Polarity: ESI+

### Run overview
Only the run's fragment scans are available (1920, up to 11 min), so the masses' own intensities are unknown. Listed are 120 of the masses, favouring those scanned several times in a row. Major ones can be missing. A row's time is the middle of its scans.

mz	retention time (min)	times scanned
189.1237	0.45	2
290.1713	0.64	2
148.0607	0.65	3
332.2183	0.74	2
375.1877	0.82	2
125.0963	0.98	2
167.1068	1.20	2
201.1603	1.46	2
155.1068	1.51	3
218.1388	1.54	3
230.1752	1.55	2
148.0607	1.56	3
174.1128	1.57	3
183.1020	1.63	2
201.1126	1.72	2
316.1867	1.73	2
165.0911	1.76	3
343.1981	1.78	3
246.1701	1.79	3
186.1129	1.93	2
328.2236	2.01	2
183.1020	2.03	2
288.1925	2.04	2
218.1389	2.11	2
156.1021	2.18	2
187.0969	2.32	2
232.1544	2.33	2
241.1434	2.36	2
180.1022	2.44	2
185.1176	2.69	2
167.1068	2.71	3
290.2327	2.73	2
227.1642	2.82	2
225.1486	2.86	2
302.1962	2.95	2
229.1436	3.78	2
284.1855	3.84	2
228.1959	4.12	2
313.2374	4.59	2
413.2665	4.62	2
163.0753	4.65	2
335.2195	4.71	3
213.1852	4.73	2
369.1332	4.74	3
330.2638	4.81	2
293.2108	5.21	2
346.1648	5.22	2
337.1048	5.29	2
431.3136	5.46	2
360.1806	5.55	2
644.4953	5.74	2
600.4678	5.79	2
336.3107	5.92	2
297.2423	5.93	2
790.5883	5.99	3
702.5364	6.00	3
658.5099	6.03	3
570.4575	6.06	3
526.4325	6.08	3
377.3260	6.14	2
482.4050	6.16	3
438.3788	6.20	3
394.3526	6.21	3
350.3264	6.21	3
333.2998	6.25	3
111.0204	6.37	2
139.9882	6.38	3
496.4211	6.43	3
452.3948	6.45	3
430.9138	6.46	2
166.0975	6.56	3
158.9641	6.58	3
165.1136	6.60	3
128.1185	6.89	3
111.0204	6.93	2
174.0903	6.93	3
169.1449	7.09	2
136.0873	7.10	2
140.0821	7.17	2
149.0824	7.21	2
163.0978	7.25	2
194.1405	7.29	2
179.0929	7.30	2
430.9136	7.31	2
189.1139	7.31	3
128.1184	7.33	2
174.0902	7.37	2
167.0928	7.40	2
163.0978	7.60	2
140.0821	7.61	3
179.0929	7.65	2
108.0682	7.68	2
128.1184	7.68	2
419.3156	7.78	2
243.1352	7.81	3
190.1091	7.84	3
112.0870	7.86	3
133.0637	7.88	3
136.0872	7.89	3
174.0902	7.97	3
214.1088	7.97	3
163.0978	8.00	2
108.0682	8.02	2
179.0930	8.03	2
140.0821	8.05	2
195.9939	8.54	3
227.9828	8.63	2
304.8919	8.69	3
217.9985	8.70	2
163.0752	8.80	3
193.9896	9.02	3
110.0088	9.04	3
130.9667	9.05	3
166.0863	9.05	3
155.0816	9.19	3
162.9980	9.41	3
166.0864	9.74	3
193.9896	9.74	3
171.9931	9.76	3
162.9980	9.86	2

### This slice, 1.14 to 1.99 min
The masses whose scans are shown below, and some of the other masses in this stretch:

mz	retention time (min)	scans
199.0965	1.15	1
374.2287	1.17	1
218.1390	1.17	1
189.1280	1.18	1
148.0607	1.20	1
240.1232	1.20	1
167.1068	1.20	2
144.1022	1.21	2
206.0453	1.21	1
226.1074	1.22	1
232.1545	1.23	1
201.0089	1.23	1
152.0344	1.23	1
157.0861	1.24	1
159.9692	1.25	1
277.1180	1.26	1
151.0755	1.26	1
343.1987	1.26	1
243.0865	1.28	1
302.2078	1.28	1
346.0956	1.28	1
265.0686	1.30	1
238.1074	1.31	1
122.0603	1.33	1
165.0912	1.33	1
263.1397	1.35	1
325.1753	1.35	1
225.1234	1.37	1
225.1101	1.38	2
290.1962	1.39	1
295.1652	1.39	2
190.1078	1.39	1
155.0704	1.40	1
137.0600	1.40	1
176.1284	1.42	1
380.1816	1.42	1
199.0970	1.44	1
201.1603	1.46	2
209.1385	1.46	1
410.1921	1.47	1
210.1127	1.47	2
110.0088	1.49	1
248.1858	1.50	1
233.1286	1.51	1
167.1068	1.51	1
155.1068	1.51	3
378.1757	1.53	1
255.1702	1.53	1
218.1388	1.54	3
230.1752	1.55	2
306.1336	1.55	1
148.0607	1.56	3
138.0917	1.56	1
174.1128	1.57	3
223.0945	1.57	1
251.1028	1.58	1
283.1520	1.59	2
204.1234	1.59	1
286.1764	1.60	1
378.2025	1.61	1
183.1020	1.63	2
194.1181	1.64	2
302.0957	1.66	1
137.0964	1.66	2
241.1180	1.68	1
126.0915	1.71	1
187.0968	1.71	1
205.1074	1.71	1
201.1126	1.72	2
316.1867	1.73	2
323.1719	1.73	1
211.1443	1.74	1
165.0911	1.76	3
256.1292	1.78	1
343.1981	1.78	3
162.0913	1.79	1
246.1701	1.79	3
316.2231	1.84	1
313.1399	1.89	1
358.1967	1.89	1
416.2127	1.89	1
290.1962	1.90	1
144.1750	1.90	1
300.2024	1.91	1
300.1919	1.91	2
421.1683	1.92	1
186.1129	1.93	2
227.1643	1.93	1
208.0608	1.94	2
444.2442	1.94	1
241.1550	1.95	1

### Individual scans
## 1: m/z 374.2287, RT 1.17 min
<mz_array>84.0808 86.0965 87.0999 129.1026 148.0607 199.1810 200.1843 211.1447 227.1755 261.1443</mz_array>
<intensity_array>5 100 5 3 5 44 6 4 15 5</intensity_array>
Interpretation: [M+H]+ of C17H31N3O6; a weak lead is Ile-Ile-Glu, CCC(C)C(N)C(=O)NC(C(=O)NC(CCC(=O)O)C(=O)O)C(C)CC or something close to it. Confidence 0.51.
Possible structures for C17H31N3O6 [M+H]+ (probability): Ile-Ile-Glu, CCC(C)C(N)C(=O)NC(C(=O)NC(CCC(=O)O)C(=O)O)C(C)CC: 0.16; Leu-Leu-Glu, CC(C)CC(N)C(=O)NC(CC(C)C)C(=O)NC(CCC(=O)O)C(=O)O: 0.10; Ile-Leu-Glu, CCC(C)C(N)C(=O)NC(CC(C)C)C(=O)NC(CCC(=O)O)C(=O)O: 0.07; Leu-Ile-Glu, CCC(C)C(NC(=O)C(N)CC(C)C)C(=O)NC(CCC(=O)O)C(=O)O: 0.05; none of these: 0.62
Peaks: 84.0808 C5H10N+; 86.0965 C5H12N+; 148.0607 C5H10NO4+; 199.1810 C11H23N2O+; 227.1755 C12H23N2O2+; 261.1443 C11H21N2O5+

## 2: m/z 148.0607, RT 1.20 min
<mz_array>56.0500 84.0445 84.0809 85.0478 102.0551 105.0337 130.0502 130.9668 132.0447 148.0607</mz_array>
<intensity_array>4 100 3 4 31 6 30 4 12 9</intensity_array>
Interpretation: [M+H]+ of glutamic acid (C5H9NO4); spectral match. NC(CCC(=O)O)C(=O)O Stereochemistry is not determined. Class: Organic acids and derivatives > Carboxylic acids and derivatives.
Peaks: 56.0500 C3H6N+ (C2H4O4 lost); 84.0445 C4H6NO+ (CH2O2 + H2O lost); 102.0551 C4H8NO2+ (CH2O2 lost); 130.0502 C5H8NO3+ (H2O lost); 148.0607 C5H10NO4+ precursor

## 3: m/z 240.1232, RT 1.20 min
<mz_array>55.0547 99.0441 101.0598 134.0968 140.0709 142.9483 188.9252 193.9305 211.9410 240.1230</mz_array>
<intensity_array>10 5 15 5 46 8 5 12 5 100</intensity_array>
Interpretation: Ion formula probably C12H18NO4+. Confidence 0.83.
Peaks: 55.0547 C4H7+; 99.0441 C5H7O2+; 101.0598 C5H9O2+; 134.0968 C9H12N+; 140.0709 C7H10NO2+; 240.1230 C12H18NO4+ precursor

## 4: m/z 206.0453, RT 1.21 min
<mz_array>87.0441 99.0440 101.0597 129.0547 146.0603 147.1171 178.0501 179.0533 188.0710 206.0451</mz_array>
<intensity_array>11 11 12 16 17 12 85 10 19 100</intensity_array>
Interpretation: Ion formula C10H8NO4+; adduct and structure open.

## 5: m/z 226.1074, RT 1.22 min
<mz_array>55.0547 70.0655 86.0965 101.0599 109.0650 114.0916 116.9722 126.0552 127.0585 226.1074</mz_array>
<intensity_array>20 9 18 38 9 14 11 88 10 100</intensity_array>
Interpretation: C11H16NO4+; most likely C11H15NO4 as [M+H]+. No structure assigned. Confidence 0.80.
Possible structures for C11H15NO4 [M+H]+ (probability): 5-(3-hydroxy-2-methyl-4-oxo-1-pyridinyl)pentanoic acid, Cc1c(O)c(=O)ccn1CCCCC(=O)O: 0.16; none of these: 0.84
Peaks: 55.0547 C4H7+; 70.0655 C4H8N+; 86.0965 C5H12N+; 101.0599 C5H9O2+; 109.0650 C7H9O+; 114.0916 C6H12NO+; 126.0552 C6H8NO2+; 226.1074 C11H16NO4+ precursor

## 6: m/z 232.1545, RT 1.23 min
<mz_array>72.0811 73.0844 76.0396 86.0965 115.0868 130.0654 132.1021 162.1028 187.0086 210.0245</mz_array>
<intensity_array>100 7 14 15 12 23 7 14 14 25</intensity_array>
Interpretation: Ion formula C11H22NO4+; adduct and structure open. Confidence 1.00. Class: Carboxylic acids and derivatives.
Peaks: 72.0811 C4H10N+; 76.0396 C2H6NO2+; 86.0965 C5H12N+; 130.0654 C9H8N+; 132.1021 C6H14NO2+

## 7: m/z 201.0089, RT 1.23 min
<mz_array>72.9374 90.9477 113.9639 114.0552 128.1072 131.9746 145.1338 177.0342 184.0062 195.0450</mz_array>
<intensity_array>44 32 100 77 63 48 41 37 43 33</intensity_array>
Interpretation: Reads as iron adduct ion (FeC7H10N2Na+). Confidence 0.91.

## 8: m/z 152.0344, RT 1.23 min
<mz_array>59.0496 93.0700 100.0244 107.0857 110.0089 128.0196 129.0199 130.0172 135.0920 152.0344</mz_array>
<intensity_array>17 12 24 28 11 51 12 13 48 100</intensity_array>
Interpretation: Not annotated.

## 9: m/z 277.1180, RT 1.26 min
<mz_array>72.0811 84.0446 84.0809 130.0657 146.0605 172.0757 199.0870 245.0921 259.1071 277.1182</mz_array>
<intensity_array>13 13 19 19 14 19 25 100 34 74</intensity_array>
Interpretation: C14H17N2O4+; most likely C14H16N2O4 as [M+H]+. No structure assigned. Confidence 0.87.
Peaks: 72.0811 C4H10N+; 84.0446 C4H6NO+; 84.0809 C5H10N+; 130.0657 C9H8N+; 146.0605 C9H8NO+; 172.0757 C11H10NO+; 199.0870 C12H11N2O+ (C2H6O3 lost); 245.0921 C13H13N2O3+ (CH4O lost); 259.1071 C14H15N2O3+ (H2O lost); 277.1182 C14H17N2O4+ precursor

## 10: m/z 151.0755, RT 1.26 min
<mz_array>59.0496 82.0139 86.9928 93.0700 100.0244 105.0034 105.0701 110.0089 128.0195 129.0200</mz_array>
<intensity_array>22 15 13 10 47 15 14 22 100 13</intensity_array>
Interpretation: Ion formula C9H11O2+; adduct and structure open. Much of the strong signal is not assigned to this ion.

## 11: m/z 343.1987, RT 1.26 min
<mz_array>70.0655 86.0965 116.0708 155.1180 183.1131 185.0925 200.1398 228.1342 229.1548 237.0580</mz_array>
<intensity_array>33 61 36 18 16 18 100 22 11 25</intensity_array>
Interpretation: C15H27N4O5+; most likely C15H26N4O5 as [M+H]+. No structure assigned. Confidence 0.97. Class: Carboxylic acids and derivatives.
Possible structures for C15H26N4O5 [M+H]+ (probability): Asn-Ile-Pro, CCC(C)C(NC(=O)C(N)CC(N)=O)C(=O)N1CCCC1C(=O)O: 0.11; Asn-Leu-Pro, CC(C)CC(NC(=O)C(N)CC(N)=O)C(=O)N1CCCC1C(=O)O: 0.06; none of these: 0.83
Peaks: 70.0655 C4H8N+; 86.0965 C5H12N+; 116.0708 C5H10NO2+; 155.1180 C8H15N2O+; 183.1131 C9H15N2O2+; 185.0925 C8H13N2O3+; 200.1398 C9H18N3O2+; 228.1342 C10H18N3O3+; 229.1548 C11H21N2O3+

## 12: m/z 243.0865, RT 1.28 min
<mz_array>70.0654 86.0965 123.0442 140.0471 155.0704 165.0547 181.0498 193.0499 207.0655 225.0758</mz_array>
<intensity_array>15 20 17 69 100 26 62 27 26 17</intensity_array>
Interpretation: Ion C11H15O6+; neutral C11H14O6, RDBE 5; structure open.
Peaks: 123.0442 C7H7O2+; 140.0471 C7H8O3+•; 155.0704 C8H11O3+ (C3H4O3 lost); 165.0547 C9H9O3+ (C2H6O3 lost); 181.0498 C9H9O4+ (C2H6O2 lost); 193.0499 C10H9O4+; 207.0655 C11H11O4+ (2 H2O lost); 225.0758 C11H13O5+ (H2O lost)

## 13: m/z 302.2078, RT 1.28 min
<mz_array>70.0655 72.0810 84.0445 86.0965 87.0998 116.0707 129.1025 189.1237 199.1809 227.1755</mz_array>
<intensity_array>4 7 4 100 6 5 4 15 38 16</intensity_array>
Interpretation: C14H28N3O4+; most likely C14H27N3O4 as [M+H]+. No structure assigned. Confidence 0.94.
Peaks: 70.0655 C4H8N+; 72.0810 C4H10N+; 84.0445 C4H6NO+; 86.0965 C5H12N+; 116.0707 C5H10NO2+; 129.1025 C6H13N2O+; 189.1237 C8H17N2O3+; 199.1809 C11H23N2O+; 227.1755 C12H23N2O2+ (C2H5NO2 lost)

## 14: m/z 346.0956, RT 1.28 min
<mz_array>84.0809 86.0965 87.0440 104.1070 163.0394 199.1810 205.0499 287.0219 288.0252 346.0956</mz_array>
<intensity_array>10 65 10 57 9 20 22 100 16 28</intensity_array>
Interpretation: Ion formula probably C14H20NO7S+. Confidence 0.69.
Peaks: 84.0809 C5H10N+; 86.0965 C5H12N+; 87.0440 C4H7O2+; 104.1070 C5H14NO+; 163.0394 C9H7O3+; 205.0499 C11H9O4+; 287.0219 C11H11O7S+ (C3H9N lost); 346.0956 C14H20NO7S+ precursor

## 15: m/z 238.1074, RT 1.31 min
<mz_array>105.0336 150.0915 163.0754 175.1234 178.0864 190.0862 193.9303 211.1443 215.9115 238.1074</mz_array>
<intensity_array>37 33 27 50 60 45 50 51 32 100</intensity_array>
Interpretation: Ion formula C12H16NO4+; adduct and structure open. Confidence 0.97.
Peaks: 105.0336 C7H5O+; 150.0915 C9H12NO+ (C3H4O3 lost); 163.0754 C10H11O2+ (C2H5NO2 lost); 178.0864 C10H12NO2+ (C2H4O2 lost); 190.0862 C11H12NO2+ (CH4O2 lost); 238.1074 C12H16NO4+ precursor

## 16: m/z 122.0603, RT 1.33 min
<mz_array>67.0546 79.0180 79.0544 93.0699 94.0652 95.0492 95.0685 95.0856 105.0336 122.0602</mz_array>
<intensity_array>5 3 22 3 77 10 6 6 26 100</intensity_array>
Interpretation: Ion formula C7H8NO+; adduct and structure open. Confidence 1.00.
Peaks: 67.0546 C5H7+ (C2HNO lost); 79.0180 C5H3O+ (C2H5N lost); 79.0544 C6H7+ (HNCO lost); 94.0652 C6H8N+ (CO lost); 95.0492 C6H7O+ (HCN lost); 105.0336 C7H5O+ (NH3 lost); 122.0602 C7H8NO+ precursor

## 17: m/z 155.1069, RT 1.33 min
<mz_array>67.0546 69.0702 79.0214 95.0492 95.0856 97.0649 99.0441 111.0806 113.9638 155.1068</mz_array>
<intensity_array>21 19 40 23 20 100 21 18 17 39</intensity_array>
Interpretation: C9H15O2+; most likely C9H14O2 as [M+H]+. No structure assigned. Confidence 0.96.
Peaks: 67.0546 C5H7+ (C4H8O2 lost); 69.0702 C5H9+ (C4H6O2 lost); 95.0492 C6H7O+ (C3H8O lost); 95.0856 C7H11+ (C2H4O2 lost); 97.0649 C6H9O+ (C3H6O lost); 99.0441 C5H7O2+ (C4H8 lost); 111.0806 C7H11O+ (C2H4O lost); 155.1068 C9H15O2+ precursor

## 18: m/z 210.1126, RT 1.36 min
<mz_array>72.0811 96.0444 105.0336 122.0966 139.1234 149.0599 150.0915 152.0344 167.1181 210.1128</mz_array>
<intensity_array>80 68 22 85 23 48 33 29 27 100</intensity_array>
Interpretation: Ion formula C11H16NO3+; adduct and structure open. Confidence 0.92.
Peaks: 72.0811 C4H10N+; 96.0444 C5H6NO+; 105.0336 C7H5O+; 122.0966 C8H12N+ (C3H4O3 lost); 149.0599 C9H9O2+ (C2H7NO lost); 150.0915 C9H12NO+ (C2H4O2 lost); 152.0344 C7H6NO3+ (C4H10 lost); 210.1128 C11H16NO3+ precursor

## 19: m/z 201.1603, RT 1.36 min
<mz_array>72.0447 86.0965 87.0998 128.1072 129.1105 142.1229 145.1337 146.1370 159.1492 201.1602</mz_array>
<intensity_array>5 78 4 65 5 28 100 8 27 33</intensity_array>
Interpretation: C10H20N2O2, [M+H]+, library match (level 2). SMILES CCC(=O)NCCCCCNC(C)=O Stereochemistry is not determined.
Peaks: 72.0447 C3H6NO+; 86.0965 C5H12N+; 128.1072 C7H14NO+ (C3H7NO lost); 142.1229 C8H16NO+ (C2H5NO lost); 145.1337 C7H17N2O+ (C3H4O lost); 159.1492 C8H19N2O+ (C2H2O lost); 201.1602 C10H21N2O2+ precursor

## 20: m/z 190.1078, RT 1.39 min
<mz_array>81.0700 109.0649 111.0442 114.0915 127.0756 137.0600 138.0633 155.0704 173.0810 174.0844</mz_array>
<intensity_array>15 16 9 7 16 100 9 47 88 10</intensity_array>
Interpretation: C8H16NO4+; most likely C8H12O4 as [M+NH4]+. No structure assigned. Confidence 0.96.
Peaks: 81.0700 C6H9+; 109.0649 C7H9O+; 111.0442 C6H7O2+; 127.0756 C7H11O2+ (CH5NO2 lost); 137.0600 C8H9O2+ (2 H2O + NH3 lost); 155.0704 C8H11O3+ (H2O + NH3 lost); 173.0810 C8H13O4+ (NH3 lost)

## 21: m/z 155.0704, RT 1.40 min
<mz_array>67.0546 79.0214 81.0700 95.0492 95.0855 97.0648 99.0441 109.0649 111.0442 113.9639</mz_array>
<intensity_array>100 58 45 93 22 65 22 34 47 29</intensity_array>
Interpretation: Ion formula C8H11O3+; adduct and structure open. Confidence 1.00.
Peaks: 67.0546 C5H7+ (C3H4O3 lost); 81.0700 C6H9+ (C2H2O3 lost); 95.0492 C6H7O+ (C2H4O2 lost); 97.0648 C6H9O+ (C2H2O2 lost); 99.0441 C5H7O2+ (C3H4O lost); 109.0649 C7H9O+ (CH2O2 lost); 111.0442 C6H7O2+ (C2H4O lost)

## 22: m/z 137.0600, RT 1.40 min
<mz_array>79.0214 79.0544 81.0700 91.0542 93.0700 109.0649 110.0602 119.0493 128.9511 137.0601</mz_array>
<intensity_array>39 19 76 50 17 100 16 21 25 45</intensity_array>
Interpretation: Ion formula C8H9O2+; adduct and structure open. Confidence 1.00.
Peaks: 79.0544 C6H7+ (C2H2O2 lost); 81.0700 C6H9+ (C2O2 lost); 91.0542 C7H7+ (CH2O2 lost); 93.0700 C7H9+ (CO2 lost); 109.0649 C7H9O+ (CO lost); 119.0493 C8H7O+ (H2O lost); 137.0601 C8H9O2+ precursor

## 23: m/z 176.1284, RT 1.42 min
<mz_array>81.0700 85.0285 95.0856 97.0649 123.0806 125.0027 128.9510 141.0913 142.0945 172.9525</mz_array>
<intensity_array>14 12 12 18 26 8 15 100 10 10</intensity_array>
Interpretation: C8H18NO3+; most likely C8H14O3 as [M+NH4]+. No structure assigned. Confidence 0.93.
Possible structures for C8H14O3 [M+NH4]+ (probability): 5-ethyl-5-[(1R)-1-hydroxyethyl]oxolan-2-one, CCC1(C(C)O)CCC(=O)O1: 0.05; 4-ethyl-5-oxohexanoic acid, CCC(CCC(=O)O)C(C)=O: 0.05; 6-(1-hydroxyethyl)-5-methyloxan-2-one, CC(O)C1OC(=O)CCC1C: 0.04; none of these: 0.86
Peaks: 81.0700 C6H9+; 85.0285 C4H5O2+; 95.0856 C7H11+; 97.0649 C6H9O+; 123.0806 C8H11O+ (2 H2O + NH3 lost); 141.0913 C8H13O2+ (H2O + NH3 lost)

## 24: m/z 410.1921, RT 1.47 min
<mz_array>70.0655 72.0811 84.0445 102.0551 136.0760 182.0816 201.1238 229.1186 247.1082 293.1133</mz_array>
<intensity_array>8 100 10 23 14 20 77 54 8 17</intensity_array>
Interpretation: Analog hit: Glu-Val-Phe | CC(C)C(NC(=O)C(N)CCC(=O)O)C(=O)NC(Cc1ccccc1)C(=O)O | [M+H]+ | delta +15.9949 | +O. (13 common, 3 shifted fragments) Ion C19H28N3O7+, neutral C19H27N3O7. The scaffold is a hypothesis.
Peaks: 70.0655 C4H8N+; 72.0811 C4H10N+; 84.0445 C4H6NO+; 102.0551 C4H8NO2+; 136.0760 C8H10NO+; 182.0816 C9H12NO3+; 201.1238 C9H17N2O3+; 229.1186 C10H17N2O4+

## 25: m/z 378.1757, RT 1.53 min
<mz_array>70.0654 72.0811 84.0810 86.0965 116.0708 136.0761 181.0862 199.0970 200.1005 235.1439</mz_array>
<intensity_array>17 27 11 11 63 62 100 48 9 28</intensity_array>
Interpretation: Ion formula C16H28NO9+; adduct and structure open. Confidence 0.99.
Peaks: 181.0862 C10H13O3+; 199.0970 C10H15O4+

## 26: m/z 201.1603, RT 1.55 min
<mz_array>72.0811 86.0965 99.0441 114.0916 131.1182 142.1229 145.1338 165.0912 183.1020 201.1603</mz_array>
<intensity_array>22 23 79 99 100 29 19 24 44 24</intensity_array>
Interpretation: C10H21N2O2+; most likely C10H20N2O2 as [M+H]+. No structure assigned. Confidence 0.95.
Possible structures for C10H20N2O2 [M+H]+ (probability): N-(4-acetamidobutyl)butanamide, CCCC(=O)NCCCCNC(C)=O (in silico): 0.09; CC(=O)NCCCCNC(=O)C(C)C (in silico): 0.03; none of these: 0.88
Peaks: 72.0811 C4H10N+; 86.0965 C5H12N+; 99.0441 C5H7O2+; 114.0916 C6H12NO+ (C4H9NO lost); 131.1182 C6H15N2O+ (C4H6O lost); 142.1229 C8H16NO+ (C2H5NO lost); 145.1338 C7H17N2O+ (C3H4O lost); 201.1603 C10H21N2O2+ precursor

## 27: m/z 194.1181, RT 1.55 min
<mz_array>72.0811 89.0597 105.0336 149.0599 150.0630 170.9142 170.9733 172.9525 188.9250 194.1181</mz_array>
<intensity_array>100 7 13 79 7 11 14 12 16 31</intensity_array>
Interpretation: C11H16NO2+; most likely C11H15NO2 as [M+H]+. No structure assigned. Confidence 0.93. Class: Benzene and substituted derivatives.
Possible structures for C11H15NO2 [M+H]+ (probability): 2-(Dimethylamino)ethyl benzoate, CN(C)CCOC(=O)c1ccccc1: 0.40; none of these: 0.60
Peaks: 72.0811 C4H10N+; 105.0336 C7H5O+ (C4H11NO lost); 149.0599 C9H9O2+ (C2H7N lost); 194.1181 C11H16NO2+ precursor

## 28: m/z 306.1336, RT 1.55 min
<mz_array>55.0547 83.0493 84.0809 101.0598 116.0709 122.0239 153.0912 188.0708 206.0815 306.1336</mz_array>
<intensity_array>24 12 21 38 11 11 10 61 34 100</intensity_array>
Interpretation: Ion formula probably C16H20NO5+. Confidence 0.70.
Peaks: 55.0547 C4H7+; 83.0493 C5H7O+; 84.0809 C5H10N+; 101.0598 C5H9O2+; 116.0709 C5H10NO2+; 122.0239 C6H4NO2+; 153.0912 C9H13O2+; 188.0708 C11H10NO2+; 206.0815 C11H12NO3+; 306.1336 C16H20NO5+ precursor

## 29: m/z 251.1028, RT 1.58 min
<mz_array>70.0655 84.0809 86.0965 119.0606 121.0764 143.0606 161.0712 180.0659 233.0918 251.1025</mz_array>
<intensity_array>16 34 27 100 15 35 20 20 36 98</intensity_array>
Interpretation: C12H15N2O4+; most likely C12H14N2O4 as [M+H]+. No structure assigned. Confidence 0.95.
Possible structures for C12H14N2O4 [M+H]+ (probability): 2-(hydroxymethyl)-5-indazol-1-yloxolane-3,4-diol, OCC1OC(n2ncc3ccccc32)C(O)C1O: 0.05; 5-(benzimidazol-1-yl)-2,3,4-trihydroxypentanal, O=CC(O)C(O)C(O)Cn1cnc2ccccc21: 0.04; 2-(hydroxymethyl)-5-indazol-2-yloxolane-3,4-diol, OCC1OC(n2cc3ccccc3n2)C(O)C1O: 0.03; none of these: 0.88
Peaks: 70.0655 C4H8N+; 84.0809 C5H10N+; 119.0606 C7H7N2+; 121.0764 C7H9N2+; 143.0606 C9H7N2+; 161.0712 C9H9N2O+ (C3H6O3 lost); 180.0659 C9H10NO3+ (C3H5NO lost); 233.0918 C12H13N2O3+ (H2O lost); 251.1025 C12H15N2O4+ precursor

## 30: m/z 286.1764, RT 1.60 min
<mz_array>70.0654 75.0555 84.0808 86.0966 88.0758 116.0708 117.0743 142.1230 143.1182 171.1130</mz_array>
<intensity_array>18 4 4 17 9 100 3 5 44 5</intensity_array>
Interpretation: Level 3: related to the [M+H]+ ion of H-Ile-Pro-OH, CCC(C)C(N)C(=O)N1CCCC1C(=O)O, with +C2H3NO (+57.0215 Da). (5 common, 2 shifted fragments) Ion C13H24N3O4+, neutral C13H23N3O4. The scaffold is a hypothesis.
Peaks: 70.0654 C4H8N+; 86.0966 C5H12N+; 116.0708 C5H10NO2+; 143.1182 C7H15N2O+

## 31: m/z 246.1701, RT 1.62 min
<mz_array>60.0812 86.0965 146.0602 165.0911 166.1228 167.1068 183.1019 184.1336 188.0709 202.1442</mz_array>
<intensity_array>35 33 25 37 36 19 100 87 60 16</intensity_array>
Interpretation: Ion formula C12H24NO4+; adduct and structure open. Confidence 0.96.
Peaks: 60.0812 C3H10N+; 86.0965 C5H12N+; 165.0911 C10H13O2+; 166.1228 C10H16NO+; 167.1068 C10H15O2+; 183.1019 C10H15O3+; 184.1336 C10H18NO2+ (C2H6O2 lost); 202.1442 C10H20NO3+ (C2H4O lost)

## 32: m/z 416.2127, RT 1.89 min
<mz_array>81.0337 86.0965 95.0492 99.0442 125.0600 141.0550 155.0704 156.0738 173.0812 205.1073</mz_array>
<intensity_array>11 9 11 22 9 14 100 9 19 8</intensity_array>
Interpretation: C16H34NO11+; most likely C16H30O11 as [M+NH4]+. No structure assigned. Confidence 0.88. Class: Organooxygen compounds.
Peaks: 81.0337 C5H5O+; 95.0492 C6H7O+; 99.0442 C5H7O2+; 125.0600 C7H9O2+; 141.0550 C7H9O3+; 155.0704 C8H11O3+; 173.0812 C8H13O4+; 205.1073 C9H17O5+

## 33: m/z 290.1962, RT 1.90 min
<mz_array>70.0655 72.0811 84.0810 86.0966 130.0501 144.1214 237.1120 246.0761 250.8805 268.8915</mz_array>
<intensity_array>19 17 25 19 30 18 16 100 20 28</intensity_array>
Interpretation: Ion formula probably C14H28NO5+. This scan alone may not settle the call. Much of the strong signal is not assigned to this ion.

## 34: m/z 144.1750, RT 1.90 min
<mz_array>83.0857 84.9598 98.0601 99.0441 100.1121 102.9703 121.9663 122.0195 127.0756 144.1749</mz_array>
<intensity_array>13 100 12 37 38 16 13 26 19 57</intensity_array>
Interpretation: Ion formula probably C9H22N+. The call may need more than this one scan.

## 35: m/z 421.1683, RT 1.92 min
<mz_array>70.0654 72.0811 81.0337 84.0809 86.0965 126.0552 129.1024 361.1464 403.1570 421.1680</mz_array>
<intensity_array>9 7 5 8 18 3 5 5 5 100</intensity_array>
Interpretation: Elutes with scan 32, and together they fit one molecule, C16H30O11, as [M+NH4]+ there and [M+Na]+ here. Without that clue: Neutral losses: H2O to 403.1570, C2H4O2 to 361.1464. Ranked ion formulas (unconfirmed): C14H25N6O9+ 0.67. If right, neutral C14H24N6O9, [M+H]+. If C14H25N6O9+: fragment formulas: 403.1570 C14H23N6O8+, 361.1464 C12H21N6O7+, 129.1024 C6H13N2O+, 126.0552 C6H8NO2+, 86.0965 C5H12N+, 84.0809 C5H10N+, 81.0337 C5H5O+, 72.0811 C4H10N+, 70.0654 C4H8N+.

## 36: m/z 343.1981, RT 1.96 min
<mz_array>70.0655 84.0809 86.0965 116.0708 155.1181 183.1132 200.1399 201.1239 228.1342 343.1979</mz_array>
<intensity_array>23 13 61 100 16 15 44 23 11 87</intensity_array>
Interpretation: C15H27N4O5+; most likely C15H26N4O5 as [M+H]+. No structure assigned. Confidence 0.75.
Peaks: 70.0655 C4H8N+; 84.0809 C5H10N+; 86.0965 C5H12N+; 116.0708 C5H10NO2+; 155.1181 C8H15N2O+; 183.1132 C9H15N2O2+; 200.1399 C9H18N3O2+; 201.1239 C9H17N2O3+; 228.1342 C10H18N3O3+; 343.1979 C15H27N4O5+ precursor

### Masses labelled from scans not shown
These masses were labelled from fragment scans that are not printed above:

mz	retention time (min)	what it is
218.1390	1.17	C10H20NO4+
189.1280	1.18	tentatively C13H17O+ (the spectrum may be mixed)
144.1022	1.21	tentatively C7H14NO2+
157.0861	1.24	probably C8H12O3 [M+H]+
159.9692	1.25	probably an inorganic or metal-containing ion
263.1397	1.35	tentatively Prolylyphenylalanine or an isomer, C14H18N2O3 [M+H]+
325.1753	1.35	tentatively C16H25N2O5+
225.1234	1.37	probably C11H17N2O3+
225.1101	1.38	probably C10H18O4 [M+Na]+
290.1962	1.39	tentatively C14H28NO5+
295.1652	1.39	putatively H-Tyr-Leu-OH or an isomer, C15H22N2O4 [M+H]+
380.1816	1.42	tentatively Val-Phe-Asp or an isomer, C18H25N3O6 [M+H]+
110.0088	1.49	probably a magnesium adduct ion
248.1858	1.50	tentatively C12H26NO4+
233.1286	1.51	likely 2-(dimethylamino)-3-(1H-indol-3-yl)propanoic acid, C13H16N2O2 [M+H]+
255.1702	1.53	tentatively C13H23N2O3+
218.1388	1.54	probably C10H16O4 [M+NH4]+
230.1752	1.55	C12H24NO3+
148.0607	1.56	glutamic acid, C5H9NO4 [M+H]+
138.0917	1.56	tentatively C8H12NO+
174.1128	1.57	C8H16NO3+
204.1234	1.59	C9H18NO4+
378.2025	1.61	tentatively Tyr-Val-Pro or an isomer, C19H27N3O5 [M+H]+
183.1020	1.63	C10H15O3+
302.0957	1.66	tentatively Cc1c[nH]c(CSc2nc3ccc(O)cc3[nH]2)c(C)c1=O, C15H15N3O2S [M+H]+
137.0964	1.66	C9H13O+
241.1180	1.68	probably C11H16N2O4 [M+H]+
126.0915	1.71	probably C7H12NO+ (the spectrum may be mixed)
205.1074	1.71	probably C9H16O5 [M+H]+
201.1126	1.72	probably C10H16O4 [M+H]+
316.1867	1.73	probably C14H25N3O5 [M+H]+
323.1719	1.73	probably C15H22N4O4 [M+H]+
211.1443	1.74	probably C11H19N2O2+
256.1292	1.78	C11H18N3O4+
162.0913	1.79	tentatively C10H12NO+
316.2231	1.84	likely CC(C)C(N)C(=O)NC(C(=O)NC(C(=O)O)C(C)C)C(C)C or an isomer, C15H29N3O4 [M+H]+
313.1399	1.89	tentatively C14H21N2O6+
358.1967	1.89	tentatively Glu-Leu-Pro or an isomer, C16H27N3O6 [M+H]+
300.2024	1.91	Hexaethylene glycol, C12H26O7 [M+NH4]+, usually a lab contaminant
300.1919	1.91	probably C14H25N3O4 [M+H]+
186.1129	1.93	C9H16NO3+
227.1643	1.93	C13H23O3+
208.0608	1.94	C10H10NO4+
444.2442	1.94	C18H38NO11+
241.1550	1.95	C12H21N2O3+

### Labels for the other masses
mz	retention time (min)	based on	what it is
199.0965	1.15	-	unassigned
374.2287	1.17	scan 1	tentatively Ile-Ile-Glu or an isomer, C17H31N3O6 [M+H]+
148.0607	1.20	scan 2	putatively glutamic acid, C5H9NO4 [M+H]+
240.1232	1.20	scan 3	tentatively C12H18NO4+
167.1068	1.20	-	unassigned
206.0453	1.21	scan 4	probably C10H8NO4+
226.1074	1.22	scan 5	probably C11H15NO4 [M+H]+
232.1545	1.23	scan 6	C11H22NO4+
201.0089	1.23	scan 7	probably an iron adduct ion
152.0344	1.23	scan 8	unassigned
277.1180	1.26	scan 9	probably C14H16N2O4 [M+H]+
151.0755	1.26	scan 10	probably C9H11O2+ (the spectrum may be mixed)
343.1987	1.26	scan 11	probably C15H26N4O5 [M+H]+
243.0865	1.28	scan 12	C11H15O6+
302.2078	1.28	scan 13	probably C14H27N3O4 [M+H]+
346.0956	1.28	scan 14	tentatively C14H20NO7S+
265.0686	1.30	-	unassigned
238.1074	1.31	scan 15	C12H16NO4+
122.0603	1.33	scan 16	C7H8NO+
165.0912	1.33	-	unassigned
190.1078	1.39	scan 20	probably C8H12O4 [M+NH4]+
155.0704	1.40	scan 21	C8H11O3+
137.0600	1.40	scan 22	C8H9O2+
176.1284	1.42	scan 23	probably C8H14O3 [M+NH4]+
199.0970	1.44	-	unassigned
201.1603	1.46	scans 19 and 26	putatively CCC(=O)NCCCCCNC(C)=O, C10H20N2O2 [M+H]+
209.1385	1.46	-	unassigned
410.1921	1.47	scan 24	probably C19H27N3O7 [M+H]+
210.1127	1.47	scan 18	C11H16NO3+
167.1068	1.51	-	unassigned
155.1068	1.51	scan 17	probably C9H14O2 [M+H]+
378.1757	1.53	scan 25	C16H28NO9+
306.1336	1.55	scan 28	tentatively C16H20NO5+
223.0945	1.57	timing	probably [M+Na]+ of the molecule that gives 218.1388 (C10H16O4)
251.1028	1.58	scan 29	probably C12H14N2O4 [M+H]+
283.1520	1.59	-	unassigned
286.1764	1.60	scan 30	probably C13H23N3O4 [M+H]+
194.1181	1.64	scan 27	probably C11H15NO2 [M+H]+
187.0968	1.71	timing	probably [M+H-H2O]+ of the molecule that gives 205.1074 (C9H16O5)
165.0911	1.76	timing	probably [M+H-2H2O]+ of the molecule that gives 201.1126 (C10H16O4)
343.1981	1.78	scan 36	probably C15H26N4O5 [M+H]+
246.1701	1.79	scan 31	C12H24NO4+
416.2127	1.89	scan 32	probably C16H30O11 [M+NH4]+
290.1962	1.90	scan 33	tentatively C14H28NO5+ (the spectrum may be mixed)
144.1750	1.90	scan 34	tentatively C9H22N+
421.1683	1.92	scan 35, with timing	probably [M+Na]+ of the molecule that gives 416.2127 (C16H30O11)

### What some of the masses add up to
- At 1.54 min, 2 masses probably come from one molecule, C10H16O4: 218.1388 [M+NH4]+ and 223.0945 [M+Na]+.
- At 1.71 min, 2 masses probably come from one molecule, C9H16O5: 205.1074 [M+H]+ and 187.0968 [M+H-H2O]+.
- At 1.72 min, 2 masses probably come from one molecule, C10H16O4: 201.1126 [M+H]+ and 165.0911 [M+H-2H2O]+.
- At 1.89 min, 2 masses probably come from one molecule, C16H30O11: 416.2127 [M+NH4]+ and 421.1683 [M+Na]+.